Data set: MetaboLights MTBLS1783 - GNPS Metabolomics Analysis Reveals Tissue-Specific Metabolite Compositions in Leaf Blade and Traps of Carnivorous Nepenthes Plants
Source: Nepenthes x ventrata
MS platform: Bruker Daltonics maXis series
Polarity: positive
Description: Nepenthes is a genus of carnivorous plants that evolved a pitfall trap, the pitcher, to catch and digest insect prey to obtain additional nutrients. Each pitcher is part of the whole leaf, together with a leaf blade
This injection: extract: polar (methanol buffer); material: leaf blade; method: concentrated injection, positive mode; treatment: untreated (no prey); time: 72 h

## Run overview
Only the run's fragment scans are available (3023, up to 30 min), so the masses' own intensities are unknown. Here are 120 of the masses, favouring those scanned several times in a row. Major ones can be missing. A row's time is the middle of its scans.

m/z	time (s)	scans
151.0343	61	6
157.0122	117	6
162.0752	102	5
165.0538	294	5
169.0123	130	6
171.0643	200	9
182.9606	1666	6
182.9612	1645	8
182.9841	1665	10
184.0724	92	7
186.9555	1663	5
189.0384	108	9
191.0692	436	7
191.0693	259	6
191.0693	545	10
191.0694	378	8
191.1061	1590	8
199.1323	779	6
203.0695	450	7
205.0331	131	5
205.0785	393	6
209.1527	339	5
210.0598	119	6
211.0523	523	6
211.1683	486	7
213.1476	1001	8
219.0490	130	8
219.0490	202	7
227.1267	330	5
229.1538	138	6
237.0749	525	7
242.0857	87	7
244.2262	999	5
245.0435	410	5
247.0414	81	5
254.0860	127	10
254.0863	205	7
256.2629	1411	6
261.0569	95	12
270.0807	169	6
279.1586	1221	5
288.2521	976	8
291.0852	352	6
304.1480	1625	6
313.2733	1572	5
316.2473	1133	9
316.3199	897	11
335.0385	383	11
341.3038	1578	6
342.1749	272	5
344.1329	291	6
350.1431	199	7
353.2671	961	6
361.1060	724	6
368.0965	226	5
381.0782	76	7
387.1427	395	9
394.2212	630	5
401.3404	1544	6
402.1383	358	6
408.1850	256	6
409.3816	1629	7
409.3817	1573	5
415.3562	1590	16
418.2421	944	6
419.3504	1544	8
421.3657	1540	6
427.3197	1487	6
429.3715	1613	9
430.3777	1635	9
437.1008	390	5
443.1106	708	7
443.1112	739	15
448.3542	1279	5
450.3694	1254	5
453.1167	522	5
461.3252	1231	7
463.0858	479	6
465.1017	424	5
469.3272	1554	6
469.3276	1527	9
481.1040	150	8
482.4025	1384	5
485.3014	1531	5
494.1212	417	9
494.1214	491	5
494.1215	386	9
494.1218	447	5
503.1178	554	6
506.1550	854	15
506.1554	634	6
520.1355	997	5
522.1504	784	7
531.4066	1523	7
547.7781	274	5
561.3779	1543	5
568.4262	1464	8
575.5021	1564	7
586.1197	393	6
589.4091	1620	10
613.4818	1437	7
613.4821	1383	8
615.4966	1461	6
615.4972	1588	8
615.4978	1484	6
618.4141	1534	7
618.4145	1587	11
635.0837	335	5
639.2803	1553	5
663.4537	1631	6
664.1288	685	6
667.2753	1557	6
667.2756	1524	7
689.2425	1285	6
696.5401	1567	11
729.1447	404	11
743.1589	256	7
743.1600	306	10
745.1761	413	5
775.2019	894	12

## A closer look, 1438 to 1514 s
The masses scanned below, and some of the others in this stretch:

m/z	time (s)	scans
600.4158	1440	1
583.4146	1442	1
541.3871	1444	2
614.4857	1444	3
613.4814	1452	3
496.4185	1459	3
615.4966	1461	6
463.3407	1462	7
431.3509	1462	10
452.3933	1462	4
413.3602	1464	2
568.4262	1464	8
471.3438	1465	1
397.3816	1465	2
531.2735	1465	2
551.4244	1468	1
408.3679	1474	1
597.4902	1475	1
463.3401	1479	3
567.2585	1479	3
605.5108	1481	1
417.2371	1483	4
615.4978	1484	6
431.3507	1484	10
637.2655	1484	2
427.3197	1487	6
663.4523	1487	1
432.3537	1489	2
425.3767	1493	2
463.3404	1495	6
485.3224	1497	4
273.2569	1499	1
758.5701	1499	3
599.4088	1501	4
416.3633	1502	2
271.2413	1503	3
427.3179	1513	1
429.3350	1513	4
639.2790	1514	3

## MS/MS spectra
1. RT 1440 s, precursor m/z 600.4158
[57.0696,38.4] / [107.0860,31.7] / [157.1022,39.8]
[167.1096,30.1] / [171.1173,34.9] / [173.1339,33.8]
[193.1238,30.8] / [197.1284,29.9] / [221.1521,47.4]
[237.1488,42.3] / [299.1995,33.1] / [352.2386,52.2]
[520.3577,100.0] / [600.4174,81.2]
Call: Fragments with one fitting formula: 171.1173 C13H15+, 107.0860 C8H11+, 57.0696 C4H9+.

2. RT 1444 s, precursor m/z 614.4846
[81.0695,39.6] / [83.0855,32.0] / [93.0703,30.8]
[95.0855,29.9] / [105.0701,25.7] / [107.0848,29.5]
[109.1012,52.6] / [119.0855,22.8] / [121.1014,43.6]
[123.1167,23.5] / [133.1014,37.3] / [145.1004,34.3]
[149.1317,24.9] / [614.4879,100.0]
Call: Ion formula probably C39H65O5+.

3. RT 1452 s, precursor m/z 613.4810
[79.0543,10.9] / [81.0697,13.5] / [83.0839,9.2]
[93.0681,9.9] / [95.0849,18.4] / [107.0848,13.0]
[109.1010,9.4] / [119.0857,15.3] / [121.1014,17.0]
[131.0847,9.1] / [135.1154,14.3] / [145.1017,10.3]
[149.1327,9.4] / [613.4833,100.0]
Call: Ion formula probably C39H65O5+.
Peak formulas, by exact mass: 79.0543: C6H7+; 81.0697: C6H9+; 95.0849: C7H11+; 107.0848: C8H11+; 109.1010: C8H13+; 119.0857: C9H11+; 121.1014: C9H13+; 131.0847: C10H11+; 145.1017: C11H13+; 149.1327: C11H17+; 613.4833: precursor

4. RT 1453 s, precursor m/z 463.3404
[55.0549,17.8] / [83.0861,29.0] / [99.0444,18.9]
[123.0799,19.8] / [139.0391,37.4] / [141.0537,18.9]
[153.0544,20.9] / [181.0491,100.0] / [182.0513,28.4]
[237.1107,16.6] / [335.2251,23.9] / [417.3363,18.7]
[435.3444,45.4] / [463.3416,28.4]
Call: The ion is C28H47O5+. Confidence 0.98.
Peak formulas, by exact mass: 55.0549: C4H7+; 83.0861: C6H11+; 99.0444: C5H7O2+; 123.0799: C8H11O+; 139.0391: C7H7O3+; 141.0537: C7H9O3+; 153.0544: C8H9O3+; 181.0491: C9H9O4+; 237.1107: C13H17O4+; 417.3363: C27H45O3+ loss of CH2O2; 435.3444: C27H47O4+ loss of CO; 463.3416: precursor

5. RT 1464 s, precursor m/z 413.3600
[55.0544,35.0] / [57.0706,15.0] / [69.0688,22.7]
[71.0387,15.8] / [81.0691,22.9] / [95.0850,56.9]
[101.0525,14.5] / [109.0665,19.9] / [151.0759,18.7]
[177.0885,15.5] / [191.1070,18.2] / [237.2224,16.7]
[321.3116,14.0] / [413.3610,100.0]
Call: Ion formula probably C25H49O4+.

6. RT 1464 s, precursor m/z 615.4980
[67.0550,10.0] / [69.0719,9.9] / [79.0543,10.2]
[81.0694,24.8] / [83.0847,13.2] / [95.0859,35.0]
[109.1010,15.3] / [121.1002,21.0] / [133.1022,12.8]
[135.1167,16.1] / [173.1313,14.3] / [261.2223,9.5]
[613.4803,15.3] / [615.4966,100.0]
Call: Likely formula C39H66O5 ([M+H]+, ion C39H67O5+). Confidence 0.91. Class: Glycerolipids.
Peak formulas, by exact mass: 67.0550: C5H7+; 79.0543: C6H7+; 81.0694: C6H9+; 83.0847: C6H11+; 95.0859: C7H11+; 109.1010: C8H13+; 121.1002: C9H13+; 135.1167: C10H15+; 173.1313: C13H17+; 615.4966: precursor

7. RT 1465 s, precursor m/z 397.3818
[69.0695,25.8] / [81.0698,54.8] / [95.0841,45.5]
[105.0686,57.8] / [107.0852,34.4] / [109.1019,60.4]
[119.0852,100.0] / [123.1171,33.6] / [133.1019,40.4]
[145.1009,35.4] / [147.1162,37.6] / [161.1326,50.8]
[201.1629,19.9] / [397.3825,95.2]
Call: The ion is C29H49+. Confidence 0.97.
Peak formulas, by exact mass: 69.0695: C5H9+; 81.0698: C6H9+; 107.0852: C8H11+; 109.1019: C8H13+; 119.0852: C9H11+; 123.1171: C9H15+; 145.1009: C11H13+; 147.1162: C11H15+; 161.1326: C12H17+; 201.1629: C15H21+; 397.3825: precursor

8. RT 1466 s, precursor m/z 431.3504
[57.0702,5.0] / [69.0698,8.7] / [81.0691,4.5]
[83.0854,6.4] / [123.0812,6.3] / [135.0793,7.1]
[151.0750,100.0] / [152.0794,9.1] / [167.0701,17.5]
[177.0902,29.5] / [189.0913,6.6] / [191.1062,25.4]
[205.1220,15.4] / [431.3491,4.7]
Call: The ion is C28H47O3+. Confidence 1.00. Class: Prenol lipids.
Peak formulas, by exact mass: 57.0702: C4H9+; 69.0698: C5H9+; 81.0691: C6H9+; 83.0854: C6H11+; 135.0793: C9H11O+; 151.0750: C9H11O2+; 167.0701: C9H11O3+; 177.0902: C11H13O2+; 189.0913: C12H13O2+; 191.1062: C12H15O2+; 205.1220: C13H17O2+; 431.3491: precursor

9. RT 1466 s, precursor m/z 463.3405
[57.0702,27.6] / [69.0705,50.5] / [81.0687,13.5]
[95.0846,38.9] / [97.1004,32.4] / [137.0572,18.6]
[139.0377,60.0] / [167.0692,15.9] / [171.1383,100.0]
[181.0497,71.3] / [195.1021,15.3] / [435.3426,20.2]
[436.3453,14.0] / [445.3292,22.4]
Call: The ion is C28H47O5+. Confidence 0.95.
Peak formulas, by exact mass: 57.0702: C4H9+; 69.0705: C5H9+; 81.0687: C6H9+; 95.0846: C7H11+; 97.1004: C7H13+; 139.0377: C7H7O3+; 167.0692: C9H11O3+; 171.1383: C10H19O2+; 181.0497: C9H9O4+; 195.1021: C11H15O3+; 445.3292: C28H45O4+ loss of H2O
Possible structures for C28H46O5 [M+H]+ (probability): COC1=C(OC)C(=O)C(CC=C(C)CCCC(C)CCCC(C)CCCC(C)C)=C(O)C1=O 14%; something else 86%

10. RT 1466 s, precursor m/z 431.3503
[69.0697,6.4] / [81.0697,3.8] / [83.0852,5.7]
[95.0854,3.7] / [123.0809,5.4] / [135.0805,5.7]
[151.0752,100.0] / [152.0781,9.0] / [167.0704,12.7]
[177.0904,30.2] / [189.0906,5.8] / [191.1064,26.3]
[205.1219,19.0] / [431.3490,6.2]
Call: The ion is C28H47O3+. Confidence 1.00. Class: Prenol lipids.
Peak formulas, by exact mass: 69.0697: C5H9+; 83.0852: C6H11+; 123.0809: C8H11O+; 135.0805: C9H11O+; 151.0752: C9H11O2+; 167.0704: C9H11O3+; 177.0904: C11H13O2+; 189.0906: C12H13O2+; 191.1064: C12H15O2+; 205.1219: C13H17O2+; 431.3490: precursor

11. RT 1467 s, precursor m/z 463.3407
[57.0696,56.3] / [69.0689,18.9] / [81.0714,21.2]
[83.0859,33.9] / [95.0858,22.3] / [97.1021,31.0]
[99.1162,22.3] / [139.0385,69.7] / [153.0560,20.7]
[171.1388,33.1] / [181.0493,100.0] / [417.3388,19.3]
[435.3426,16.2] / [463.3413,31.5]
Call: The ion is C28H47O5+. Confidence 0.93.
Peak formulas, by exact mass: 57.0696: C4H9+; 69.0689: C5H9+; 83.0859: C6H11+; 95.0858: C7H11+; 99.1162: C7H15+; 139.0385: C7H7O3+; 181.0493: C9H9O4+; 463.3413: precursor
Possible structures for C28H46O5 [M+H]+ (probability): COC1=C(OC)C(=O)C(CC=C(C)CCCC(C)CCCC(C)CCCC(C)C)=C(O)C1=O 14%; CCCC(O)CCCCCCCCCCCCCCCOc1c(O)ccc2c1CCC(=O)O2 (in silico) 3%; something else 83%

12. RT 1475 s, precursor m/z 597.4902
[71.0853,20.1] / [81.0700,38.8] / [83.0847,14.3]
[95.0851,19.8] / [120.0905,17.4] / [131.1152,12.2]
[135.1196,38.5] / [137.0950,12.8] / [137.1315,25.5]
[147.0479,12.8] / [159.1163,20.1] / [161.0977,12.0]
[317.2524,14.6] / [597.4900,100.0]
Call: Fragments with one fitting formula: 159.1163 C12H15+, 137.1315 C10H17+, 95.0851 C7H11+, 83.0847 C6H11+, 81.0700 C6H9+, 71.0853 C5H11+.

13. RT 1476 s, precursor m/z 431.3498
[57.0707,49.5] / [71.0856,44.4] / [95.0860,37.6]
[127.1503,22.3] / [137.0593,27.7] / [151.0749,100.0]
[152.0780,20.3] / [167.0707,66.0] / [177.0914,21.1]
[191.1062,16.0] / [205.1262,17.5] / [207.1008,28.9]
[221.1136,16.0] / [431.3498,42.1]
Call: The ion is C28H47O3+. Confidence 0.96.
Peak formulas, by exact mass: 57.0707: C4H9+; 71.0856: C5H11+; 95.0860: C7H11+; 137.0593: C8H9O2+; 151.0749: C9H11O2+; 167.0707: C9H11O3+; 177.0914: C11H13O2+; 191.1062: C12H15O2+; 207.1008: C12H15O3+; 431.3498: precursor

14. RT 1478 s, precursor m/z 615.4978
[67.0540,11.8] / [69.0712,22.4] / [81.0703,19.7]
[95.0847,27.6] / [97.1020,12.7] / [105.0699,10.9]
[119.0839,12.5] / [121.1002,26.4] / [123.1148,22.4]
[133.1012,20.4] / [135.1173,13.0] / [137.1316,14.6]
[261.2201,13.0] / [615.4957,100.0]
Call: Likely formula C39H66O5 ([M+H]+, ion C39H67O5+). Confidence 0.91. Class: Glycerolipids.
Peak formulas, by exact mass: 67.0540: C5H7+; 81.0703: C6H9+; 95.0847: C7H11+; 105.0699: C8H9+; 121.1002: C9H13+; 133.1012: C10H13+; 135.1173: C10H15+; 137.1316: C10H17+; 261.2201: C18H29O+; 615.4957: precursor

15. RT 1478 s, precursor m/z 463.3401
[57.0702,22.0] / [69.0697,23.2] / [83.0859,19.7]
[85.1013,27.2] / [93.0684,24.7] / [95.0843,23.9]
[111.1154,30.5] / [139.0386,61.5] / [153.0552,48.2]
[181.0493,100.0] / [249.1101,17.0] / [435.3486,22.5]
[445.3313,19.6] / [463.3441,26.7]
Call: The ion is C28H47O5+. Confidence 0.98.
Peak formulas, by exact mass: 57.0702: C4H9+; 69.0697: C5H9+; 83.0859: C6H11+; 85.1013: C6H13+; 139.0386: C7H7O3+; 153.0552: C8H9O3+; 181.0493: C9H9O4+; 445.3313: C28H45O4+ loss of H2O; 463.3441: precursor

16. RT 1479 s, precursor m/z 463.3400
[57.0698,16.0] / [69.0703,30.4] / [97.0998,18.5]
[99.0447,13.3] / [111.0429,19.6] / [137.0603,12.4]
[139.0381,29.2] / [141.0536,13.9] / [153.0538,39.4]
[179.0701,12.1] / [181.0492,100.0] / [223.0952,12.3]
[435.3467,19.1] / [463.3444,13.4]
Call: The ion is C28H47O5+. Confidence 0.98.
Peak formulas, by exact mass: 57.0698: C4H9+; 69.0703: C5H9+; 99.0447: C5H7O2+; 111.0429: C6H7O2+; 137.0603: C8H9O2+; 139.0381: C7H7O3+; 141.0536: C7H9O3+; 153.0538: C8H9O3+; 179.0701: C10H11O3+; 181.0492: C9H9O4+; 223.0952: C12H15O4+; 435.3467: C27H47O4+ loss of CO; 463.3444: precursor

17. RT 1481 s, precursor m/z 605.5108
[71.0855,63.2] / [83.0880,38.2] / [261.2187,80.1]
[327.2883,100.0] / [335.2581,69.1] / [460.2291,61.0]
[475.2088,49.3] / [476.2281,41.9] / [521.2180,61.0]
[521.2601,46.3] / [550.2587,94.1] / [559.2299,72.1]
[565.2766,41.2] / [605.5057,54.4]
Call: Fragments with one fitting formula: 71.0855 C5H11+.

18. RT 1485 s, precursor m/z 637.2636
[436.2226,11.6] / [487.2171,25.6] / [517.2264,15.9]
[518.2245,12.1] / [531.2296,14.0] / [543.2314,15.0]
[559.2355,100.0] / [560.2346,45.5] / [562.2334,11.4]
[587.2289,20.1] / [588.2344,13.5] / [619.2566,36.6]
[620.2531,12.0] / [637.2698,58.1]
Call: Losses from the precursor: H2O to 619.2566, C2H5NO2 to 562.2334.

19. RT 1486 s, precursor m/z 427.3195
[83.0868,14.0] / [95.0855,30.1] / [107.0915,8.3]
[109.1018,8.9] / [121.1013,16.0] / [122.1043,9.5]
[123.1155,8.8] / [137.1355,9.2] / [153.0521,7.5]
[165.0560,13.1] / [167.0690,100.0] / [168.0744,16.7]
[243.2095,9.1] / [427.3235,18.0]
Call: The ion is C28H43O3+. Confidence 0.96. Class: Prenol lipids.
Peak formulas, by exact mass: 95.0855: C7H11+; 109.1018: C8H13+; 121.1013: C9H13+; 167.0690: C9H11O3+; 243.2095: C18H27+; 427.3235: precursor
Possible structures for C28H42O3 [M+H]+ (probability): CC(C)=CCCC(C)=CCCC(C)=CCCC1(C)CCc2c(C)c(C)c(O)c(O)c2O1 17%; CC(C)=CCCC(C)=CCCC(C)=CCCC1(C)CCc2c(C)c(OO)cc(C)c2O1 11%; CC(C)=CCCC(C)=CCCC(C)=CCCC1(C)CCc2cc(OO)c(C)c(C)c2O1 10%; something else 62%

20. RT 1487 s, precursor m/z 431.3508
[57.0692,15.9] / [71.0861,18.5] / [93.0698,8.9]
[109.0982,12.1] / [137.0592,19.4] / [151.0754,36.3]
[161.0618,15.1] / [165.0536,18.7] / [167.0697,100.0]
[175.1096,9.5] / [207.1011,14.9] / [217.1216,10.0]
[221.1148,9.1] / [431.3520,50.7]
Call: The ion is C28H47O3+. Confidence 0.97.
Peak formulas, by exact mass: 57.0692: C4H9+; 71.0861: C5H11+; 93.0698: C7H9+; 137.0592: C8H9O2+; 151.0754: C9H11O2+; 165.0536: C9H9O3+; 167.0697: C9H11O3+; 207.1011: C12H15O3+; 217.1216: C14H17O2+; 431.3520: precursor

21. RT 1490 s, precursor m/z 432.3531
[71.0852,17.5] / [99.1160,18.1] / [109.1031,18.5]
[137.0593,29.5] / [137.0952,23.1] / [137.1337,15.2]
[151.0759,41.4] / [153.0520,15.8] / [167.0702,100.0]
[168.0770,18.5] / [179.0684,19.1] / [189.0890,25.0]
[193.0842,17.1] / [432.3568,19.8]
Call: Ion formula probably C28H47O3+. The selected precursor is its M+1 isotope peak. Confidence 0.84.

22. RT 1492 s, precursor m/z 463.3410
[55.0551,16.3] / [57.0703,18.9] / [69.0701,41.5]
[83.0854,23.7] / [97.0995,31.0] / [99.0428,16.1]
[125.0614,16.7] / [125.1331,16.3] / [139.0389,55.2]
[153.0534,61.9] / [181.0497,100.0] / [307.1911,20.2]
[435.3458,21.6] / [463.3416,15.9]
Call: The ion is C28H47O5+. Confidence 0.98.
Peak formulas, by exact mass: 55.0551: C4H7+; 57.0703: C4H9+; 69.0701: C5H9+; 83.0854: C6H11+; 99.0428: C5H7O2+; 125.1331: C9H17+; 139.0389: C7H7O3+; 153.0534: C8H9O3+; 181.0497: C9H9O4+; 307.1911: C18H27O4+; 435.3458: C27H47O4+ loss of CO; 463.3416: precursor

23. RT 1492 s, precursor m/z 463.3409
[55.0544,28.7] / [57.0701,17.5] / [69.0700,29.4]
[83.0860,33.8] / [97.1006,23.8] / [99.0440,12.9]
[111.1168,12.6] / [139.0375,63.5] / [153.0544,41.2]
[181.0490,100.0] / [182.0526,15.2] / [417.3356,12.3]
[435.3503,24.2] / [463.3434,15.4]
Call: The ion is C28H47O5+. Confidence 0.98.
Peak formulas, by exact mass: 55.0544: C4H7+; 57.0701: C4H9+; 69.0700: C5H9+; 83.0860: C6H11+; 97.1006: C7H13+; 99.0440: C5H7O2+; 111.1168: C8H15+; 153.0544: C8H9O3+; 181.0490: C9H9O4+; 417.3356: C27H45O3+ loss of CH2O2; 463.3434: precursor

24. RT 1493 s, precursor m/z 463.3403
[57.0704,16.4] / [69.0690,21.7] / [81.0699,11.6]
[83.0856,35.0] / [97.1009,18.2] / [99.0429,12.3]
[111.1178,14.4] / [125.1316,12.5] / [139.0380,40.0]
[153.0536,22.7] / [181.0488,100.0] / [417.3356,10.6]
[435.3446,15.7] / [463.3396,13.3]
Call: The ion is C28H47O5+. Confidence 0.98.
Peak formulas, by exact mass: 57.0704: C4H9+; 69.0690: C5H9+; 81.0699: C6H9+; 83.0856: C6H11+; 97.1009: C7H13+; 99.0429: C5H7O2+; 125.1316: C9H17+; 139.0380: C7H7O3+; 153.0536: C8H9O3+; 181.0488: C9H9O4+; 417.3356: C27H45O3+ loss of CH2O2; 435.3446: C27H47O4+ loss of CO; 463.3396: precursor

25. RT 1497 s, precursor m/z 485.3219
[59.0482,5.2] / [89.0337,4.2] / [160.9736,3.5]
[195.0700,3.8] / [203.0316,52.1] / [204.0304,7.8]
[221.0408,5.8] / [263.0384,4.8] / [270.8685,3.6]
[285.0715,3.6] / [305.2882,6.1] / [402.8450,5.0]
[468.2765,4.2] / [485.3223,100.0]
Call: The ion is C28H46NaO5+. This ion alone may not settle the call. Confidence 0.97.
Peak formulas, by exact mass: 59.0482: C3H7O+; 203.0316: C9H8NaO4+; 221.0408: C9H10NaO5+; 485.3223: precursor

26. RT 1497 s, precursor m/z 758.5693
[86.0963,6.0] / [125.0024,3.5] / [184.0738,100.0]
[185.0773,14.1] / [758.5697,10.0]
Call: Level 3: PC 34:2 | C42H80NO8P | [M+H]+.
Peak formulas, by exact mass: 86.0963: C5H12N+; 184.0738: C5H15NO4P+; 758.5697: precursor

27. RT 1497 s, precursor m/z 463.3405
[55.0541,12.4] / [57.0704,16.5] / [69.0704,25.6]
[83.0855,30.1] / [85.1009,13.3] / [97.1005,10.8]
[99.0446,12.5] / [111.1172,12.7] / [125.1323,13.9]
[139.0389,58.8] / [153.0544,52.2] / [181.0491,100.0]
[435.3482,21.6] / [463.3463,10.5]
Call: The ion is C28H47O5+. Confidence 0.98.
Peak formulas, by exact mass: 55.0541: C4H7+; 57.0704: C4H9+; 69.0704: C5H9+; 83.0855: C6H11+; 85.1009: C6H13+; 97.1005: C7H13+; 99.0446: C5H7O2+; 111.1172: C8H15+; 125.1323: C9H17+; 139.0389: C7H7O3+; 153.0544: C8H9O3+; 181.0491: C9H9O4+; 435.3482: C27H47O4+ loss of CO; 463.3463: precursor

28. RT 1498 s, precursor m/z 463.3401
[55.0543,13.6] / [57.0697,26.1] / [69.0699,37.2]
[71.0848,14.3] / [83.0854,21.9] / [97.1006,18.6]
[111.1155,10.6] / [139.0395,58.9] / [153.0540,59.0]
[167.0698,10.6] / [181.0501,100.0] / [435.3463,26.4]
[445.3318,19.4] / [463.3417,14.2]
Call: The ion is C28H47O5+. Confidence 0.98.
Peak formulas, by exact mass: 55.0543: C4H7+; 57.0697: C4H9+; 69.0699: C5H9+; 71.0848: C5H11+; 83.0854: C6H11+; 97.1006: C7H13+; 139.0395: C7H7O3+; 153.0540: C8H9O3+; 167.0698: C9H11O3+; 181.0501: C9H9O4+; 435.3463: C27H47O4+ loss of CO; 445.3318: C28H45O4+ loss of H2O; 463.3417: precursor

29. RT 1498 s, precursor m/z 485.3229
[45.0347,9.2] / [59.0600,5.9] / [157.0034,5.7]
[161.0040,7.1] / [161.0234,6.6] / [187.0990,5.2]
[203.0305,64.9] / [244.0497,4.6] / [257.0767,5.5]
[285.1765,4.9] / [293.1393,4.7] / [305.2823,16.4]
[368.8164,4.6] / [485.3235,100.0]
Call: The ion is C28H46NaO5+. This ion alone may not settle the call. Confidence 0.97.
Peak formulas, by exact mass: 161.0234: C9H5O3+; 203.0305: C9H8NaO4+; 257.0767: C13H14NaO4+; 293.1393: C16H21O5+; 485.3235: precursor

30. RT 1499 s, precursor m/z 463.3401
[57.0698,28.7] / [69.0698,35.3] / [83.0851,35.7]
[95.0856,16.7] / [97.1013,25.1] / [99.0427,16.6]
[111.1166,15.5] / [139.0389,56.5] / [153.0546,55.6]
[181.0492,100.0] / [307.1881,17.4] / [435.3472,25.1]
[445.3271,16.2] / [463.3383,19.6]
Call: The ion is C28H47O5+. Confidence 0.98.
Peak formulas, by exact mass: 57.0698: C4H9+; 69.0698: C5H9+; 83.0851: C6H11+; 95.0856: C7H11+; 97.1013: C7H13+; 111.1166: C8H15+; 139.0389: C7H7O3+; 153.0546: C8H9O3+; 181.0492: C9H9O4+; 307.1881: C18H27O4+; 435.3472: C27H47O4+ loss of CO; 463.3383: precursor

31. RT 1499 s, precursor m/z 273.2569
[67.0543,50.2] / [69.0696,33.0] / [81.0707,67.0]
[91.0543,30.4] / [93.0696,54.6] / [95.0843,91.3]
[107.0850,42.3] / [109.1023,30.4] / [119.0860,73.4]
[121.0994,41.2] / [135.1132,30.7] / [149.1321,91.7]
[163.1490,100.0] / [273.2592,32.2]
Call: The ion is C20H33+. Confidence 1.00.
Peak formulas, by exact mass: 67.0543: C5H7+; 69.0696: C5H9+; 91.0543: C7H7+; 93.0696: C7H9+; 95.0843: C7H11+; 107.0850: C8H11+; 119.0860: C9H11+; 149.1321: C11H17+; 273.2592: precursor

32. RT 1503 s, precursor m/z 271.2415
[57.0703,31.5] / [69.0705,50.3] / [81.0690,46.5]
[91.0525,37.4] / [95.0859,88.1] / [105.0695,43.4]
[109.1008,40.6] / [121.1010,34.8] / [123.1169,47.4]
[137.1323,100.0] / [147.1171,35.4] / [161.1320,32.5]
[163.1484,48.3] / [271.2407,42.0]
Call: The ion is C20H31+. Confidence 1.00.
Peak formulas, by exact mass: 57.0703: C4H9+; 69.0705: C5H9+; 81.0690: C6H9+; 95.0859: C7H11+; 105.0695: C8H9+; 109.1008: C8H13+; 121.1010: C9H13+; 123.1169: C9H15+; 137.1323: C10H17+; 147.1171: C11H15+; 161.1320: C12H17+; 163.1484: C12H19+; 271.2407: precursor

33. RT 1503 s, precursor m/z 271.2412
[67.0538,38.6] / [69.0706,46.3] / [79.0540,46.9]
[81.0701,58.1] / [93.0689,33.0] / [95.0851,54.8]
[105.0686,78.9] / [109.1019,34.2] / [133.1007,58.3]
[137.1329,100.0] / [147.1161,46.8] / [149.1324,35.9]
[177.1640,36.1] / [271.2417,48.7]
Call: The ion is C20H31+. Confidence 1.00.
Peak formulas, by exact mass: 67.0538: C5H7+; 69.0706: C5H9+; 79.0540: C6H7+; 81.0701: C6H9+; 93.0689: C7H9+; 95.0851: C7H11+; 133.1007: C10H13+; 137.1329: C10H17+; 147.1161: C11H15+; 149.1324: C11H17+; 177.1640: C13H21+ loss of C7H10; 271.2417: precursor

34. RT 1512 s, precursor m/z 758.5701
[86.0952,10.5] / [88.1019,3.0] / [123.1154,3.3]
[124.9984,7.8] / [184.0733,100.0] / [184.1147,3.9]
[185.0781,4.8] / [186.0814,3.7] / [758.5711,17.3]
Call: PC 34:2, C42H80NO8P, [M+H]+; phosphatidylcholine by its class-specific fragments.
Peak formulas, by exact mass: 86.0952: C5H12N+; 184.0733: C5H15NO4P+; 758.5711: precursor

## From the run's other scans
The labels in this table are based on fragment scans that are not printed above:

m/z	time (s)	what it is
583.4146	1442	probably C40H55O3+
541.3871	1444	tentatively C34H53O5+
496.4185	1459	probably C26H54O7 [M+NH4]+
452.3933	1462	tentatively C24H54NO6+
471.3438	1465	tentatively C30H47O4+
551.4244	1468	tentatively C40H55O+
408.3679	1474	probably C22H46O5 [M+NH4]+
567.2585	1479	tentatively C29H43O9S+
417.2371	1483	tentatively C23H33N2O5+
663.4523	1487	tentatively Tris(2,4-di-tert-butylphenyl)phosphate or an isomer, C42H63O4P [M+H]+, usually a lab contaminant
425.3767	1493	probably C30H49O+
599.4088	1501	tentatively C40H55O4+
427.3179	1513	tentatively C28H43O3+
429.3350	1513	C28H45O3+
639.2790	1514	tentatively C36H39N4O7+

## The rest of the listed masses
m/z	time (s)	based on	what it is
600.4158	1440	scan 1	unknown
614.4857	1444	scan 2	perhaps an isotope peak of C39H65O5+
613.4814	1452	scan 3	tentatively C39H65O5+
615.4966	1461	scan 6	probably C39H66O5 [M+H]+
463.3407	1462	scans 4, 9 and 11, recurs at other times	C28H47O5+ (perhaps background, or a peak's tail)
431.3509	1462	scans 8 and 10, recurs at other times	C28H47O3+ (perhaps background, or a peak's tail)
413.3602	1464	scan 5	tentatively C25H49O4+
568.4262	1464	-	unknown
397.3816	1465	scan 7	C29H49+
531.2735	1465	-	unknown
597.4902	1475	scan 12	unknown
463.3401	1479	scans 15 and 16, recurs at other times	C28H47O5+ (perhaps background, or a peak's tail)
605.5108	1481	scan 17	unknown
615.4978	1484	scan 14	probably C39H66O5 [M+H]+
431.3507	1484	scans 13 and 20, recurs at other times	C28H47O3+ (perhaps background, or a peak's tail)
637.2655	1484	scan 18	unknown
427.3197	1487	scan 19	C28H43O3+
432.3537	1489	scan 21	perhaps an isotope peak of C28H47O3+
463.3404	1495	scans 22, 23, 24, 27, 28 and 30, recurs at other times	C28H47O5+ (perhaps background, or a peak's tail)
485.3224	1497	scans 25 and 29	probably C28H46NaO5+
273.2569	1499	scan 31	C20H33+
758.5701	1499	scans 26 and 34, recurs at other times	PC 34:2, C42H80NO8P [M+H]+ (perhaps background, or a peak's tail)
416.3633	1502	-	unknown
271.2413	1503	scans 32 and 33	C20H31+